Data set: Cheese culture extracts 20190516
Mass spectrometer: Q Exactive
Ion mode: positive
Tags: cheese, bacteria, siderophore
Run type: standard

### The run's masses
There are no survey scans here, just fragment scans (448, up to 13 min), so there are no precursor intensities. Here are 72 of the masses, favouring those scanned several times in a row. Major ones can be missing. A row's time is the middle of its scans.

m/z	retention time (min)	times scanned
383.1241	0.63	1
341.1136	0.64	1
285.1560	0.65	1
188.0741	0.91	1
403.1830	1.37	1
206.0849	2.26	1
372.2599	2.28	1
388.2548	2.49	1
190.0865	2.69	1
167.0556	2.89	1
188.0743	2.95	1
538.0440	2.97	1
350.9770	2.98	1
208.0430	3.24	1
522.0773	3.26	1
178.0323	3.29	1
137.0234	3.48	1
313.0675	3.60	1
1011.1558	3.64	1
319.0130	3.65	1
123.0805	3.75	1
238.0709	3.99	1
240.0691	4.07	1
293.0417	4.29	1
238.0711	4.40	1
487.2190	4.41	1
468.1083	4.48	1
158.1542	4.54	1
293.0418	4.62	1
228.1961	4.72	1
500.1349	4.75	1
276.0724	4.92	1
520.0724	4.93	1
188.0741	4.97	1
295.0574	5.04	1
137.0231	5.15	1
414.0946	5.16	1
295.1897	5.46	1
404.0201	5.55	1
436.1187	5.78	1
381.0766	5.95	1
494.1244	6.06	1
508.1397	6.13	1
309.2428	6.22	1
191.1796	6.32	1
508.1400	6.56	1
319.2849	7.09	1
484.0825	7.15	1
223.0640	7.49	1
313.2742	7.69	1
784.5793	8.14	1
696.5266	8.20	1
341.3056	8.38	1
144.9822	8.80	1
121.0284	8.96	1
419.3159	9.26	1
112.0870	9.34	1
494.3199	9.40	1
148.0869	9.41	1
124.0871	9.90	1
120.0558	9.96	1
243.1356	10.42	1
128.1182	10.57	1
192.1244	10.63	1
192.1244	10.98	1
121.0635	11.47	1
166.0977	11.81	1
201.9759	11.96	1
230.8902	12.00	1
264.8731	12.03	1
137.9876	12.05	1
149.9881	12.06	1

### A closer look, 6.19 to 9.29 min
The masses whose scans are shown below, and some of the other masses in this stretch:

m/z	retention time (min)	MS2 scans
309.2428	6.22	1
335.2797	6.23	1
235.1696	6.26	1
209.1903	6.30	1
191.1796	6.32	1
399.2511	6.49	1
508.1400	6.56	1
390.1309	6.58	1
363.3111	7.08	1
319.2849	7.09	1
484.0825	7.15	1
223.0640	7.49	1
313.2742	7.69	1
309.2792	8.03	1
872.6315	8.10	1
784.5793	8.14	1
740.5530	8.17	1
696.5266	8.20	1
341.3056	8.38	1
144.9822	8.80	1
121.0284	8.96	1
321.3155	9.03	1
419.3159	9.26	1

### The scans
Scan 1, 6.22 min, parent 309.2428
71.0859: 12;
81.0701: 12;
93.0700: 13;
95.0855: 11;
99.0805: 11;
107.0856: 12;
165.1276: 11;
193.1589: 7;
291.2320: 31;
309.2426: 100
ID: Ion formula C19H33O3+; adduct and structure open.
Fragment ions: 309.2426: precursor; 291.2320: C19H31O2+; 193.1589: C13H21O+; 165.1276: C11H17O+; 107.0856: C8H11+; 99.0805: C6H11O+; 95.0855: C7H11+; 93.0700: C7H9+; 81.0701: C6H9+; 71.0859: C5H11+

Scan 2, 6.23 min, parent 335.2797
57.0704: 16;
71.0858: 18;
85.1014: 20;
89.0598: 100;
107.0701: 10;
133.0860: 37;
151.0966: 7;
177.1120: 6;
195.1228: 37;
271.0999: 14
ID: C18H39O5+; most likely C18H38O5 as [M+H]+. No structure assigned. Class: Organooxygen compounds.
Fragment ions: 195.1228: C8H19O5+; 151.0966: C6H15O4+; 107.0701: C4H11O3+; 85.1014: C6H13+; 71.0858: C5H11+; 57.0704: C4H9+

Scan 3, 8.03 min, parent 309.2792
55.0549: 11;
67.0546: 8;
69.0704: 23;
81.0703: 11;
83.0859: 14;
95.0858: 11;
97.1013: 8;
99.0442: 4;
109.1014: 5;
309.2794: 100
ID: Ion formula C20H37O2+; adduct and structure open.
Fragment ions: 309.2794: precursor; 109.1014: C8H13+; 99.0442: C5H7O2+; 97.1013: C7H13+; 95.0858: C7H11+; 83.0859: C6H11+; 81.0703: C6H9+; 69.0704: C5H9+; 67.0546: C5H7+; 55.0549: C4H7+

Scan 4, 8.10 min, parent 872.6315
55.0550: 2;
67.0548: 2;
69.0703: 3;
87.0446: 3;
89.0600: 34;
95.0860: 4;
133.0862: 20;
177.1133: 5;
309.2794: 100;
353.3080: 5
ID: C44H90NO15+; most likely C44H86O15 as [M+NH4]+. No structure assigned.
Fragment ions: 309.2794: C20H37O2+; 177.1133: C8H17O4+; 133.0862: C6H13O3+; 95.0860: C7H11+; 89.0600: C4H9O2+
Structure candidates for C44H86O15 [M+NH4]+, most likely first: CCCCCCCCC=CCCCCCCCC(=O)OCCOCCOCCOCCOCCOCCOCCOCCOCCOCCOCCOCCOCCO (in silico) 0.20; none of these 0.80

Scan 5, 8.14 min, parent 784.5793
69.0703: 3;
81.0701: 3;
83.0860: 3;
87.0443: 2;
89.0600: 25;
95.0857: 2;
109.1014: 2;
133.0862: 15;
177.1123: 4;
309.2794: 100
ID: C40H82NO13+; most likely C40H78O13 as [M+NH4]+. No structure assigned.
Fragment ions: 309.2794: C20H37O2+; 177.1123: C8H17O4+; 133.0862: C6H13O3+; 89.0600: C4H9O2+
Structure candidates for C40H78O13 [M+NH4]+, most likely first: CCCCCCCCC=CCCCCCCCC(=O)OCCOCCOCCOCCOCCOCCOCCOCCOCCOCCOCCO (in silico) 0.20; none of these 0.80

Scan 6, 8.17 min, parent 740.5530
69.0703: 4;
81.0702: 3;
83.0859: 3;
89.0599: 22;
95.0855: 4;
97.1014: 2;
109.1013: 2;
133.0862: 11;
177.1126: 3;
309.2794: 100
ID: C38H78NO12+; most likely C38H74O12 as [M+NH4]+. No structure assigned. Class: Fatty Acyls.
Fragment ions: 309.2794: C20H37O2+; 133.0862: C6H13O3+; 89.0599: C4H9O2+
Structure candidates for C38H74O12 [M+NH4]+, most likely first: CCCCCCCCC=CCCCCCCCC(=O)OCCOCCOCCOCCOCCOCCOCCOCCOCCOCCO (in silico) 0.22; none of these 0.78

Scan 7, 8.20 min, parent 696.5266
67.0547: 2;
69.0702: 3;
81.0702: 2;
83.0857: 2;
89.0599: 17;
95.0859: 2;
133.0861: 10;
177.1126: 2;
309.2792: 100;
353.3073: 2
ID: C36H74NO11+; most likely C36H70O11 as [M+NH4]+. No structure assigned. Class: Fatty Acyls.
Fragment ions: 309.2792: C20H37O2+; 133.0861: C6H13O3+; 89.0599: C4H9O2+
Structure candidates for C36H70O11 [M+NH4]+, most likely first: CCCCCCCCC=CCCCCCCCC(=O)OCCOCCOCCOCCOCCOCCOCCOCCOCCO 0.53; none of these 0.47

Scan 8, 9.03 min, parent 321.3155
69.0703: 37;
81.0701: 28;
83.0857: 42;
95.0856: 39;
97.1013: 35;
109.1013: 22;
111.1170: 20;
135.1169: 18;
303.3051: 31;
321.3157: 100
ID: Ion formula C22H41O+; adduct and structure open. Class: Fatty Acyls.
Fragment ions: 321.3157: precursor; 303.3051: C22H39+; 135.1169: C10H15+; 111.1170: C8H15+; 109.1013: C8H13+; 97.1013: C7H13+; 95.0856: C7H11+; 83.0857: C6H11+; 81.0701: C6H9+; 69.0703: C5H9+

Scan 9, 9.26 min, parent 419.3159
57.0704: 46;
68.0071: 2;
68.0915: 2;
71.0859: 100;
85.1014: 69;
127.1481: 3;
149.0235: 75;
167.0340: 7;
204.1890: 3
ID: The ion is best explained as C26H43O4+.
Fragment ions: 167.0340: C8H7O4+; 149.0235: C8H5O3+; 85.1014: C6H13+; 71.0859: C5H11+; 57.0704: C4H9+

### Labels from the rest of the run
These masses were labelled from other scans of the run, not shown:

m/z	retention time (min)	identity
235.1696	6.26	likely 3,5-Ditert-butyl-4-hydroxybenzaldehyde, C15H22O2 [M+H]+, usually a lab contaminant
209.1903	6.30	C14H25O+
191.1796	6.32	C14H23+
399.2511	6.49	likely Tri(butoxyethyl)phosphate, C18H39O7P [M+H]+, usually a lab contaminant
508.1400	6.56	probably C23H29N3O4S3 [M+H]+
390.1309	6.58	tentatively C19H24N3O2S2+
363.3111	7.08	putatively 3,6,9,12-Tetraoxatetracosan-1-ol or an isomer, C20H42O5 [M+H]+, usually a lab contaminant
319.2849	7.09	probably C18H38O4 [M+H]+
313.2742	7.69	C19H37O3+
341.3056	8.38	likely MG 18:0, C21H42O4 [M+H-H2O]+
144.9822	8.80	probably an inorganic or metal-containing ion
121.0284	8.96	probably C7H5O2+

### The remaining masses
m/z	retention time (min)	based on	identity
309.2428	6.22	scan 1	C19H33O3+
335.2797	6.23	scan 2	probably C18H38O5 [M+H]+
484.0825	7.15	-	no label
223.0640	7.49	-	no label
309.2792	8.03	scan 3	C20H37O2+
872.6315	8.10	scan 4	probably C44H86O15 [M+NH4]+
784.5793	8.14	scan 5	probably C40H78O13 [M+NH4]+
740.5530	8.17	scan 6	probably C38H74O12 [M+NH4]+
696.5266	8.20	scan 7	probably C36H70O11 [M+NH4]+
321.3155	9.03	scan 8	C22H41O+
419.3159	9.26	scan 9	C26H43O4+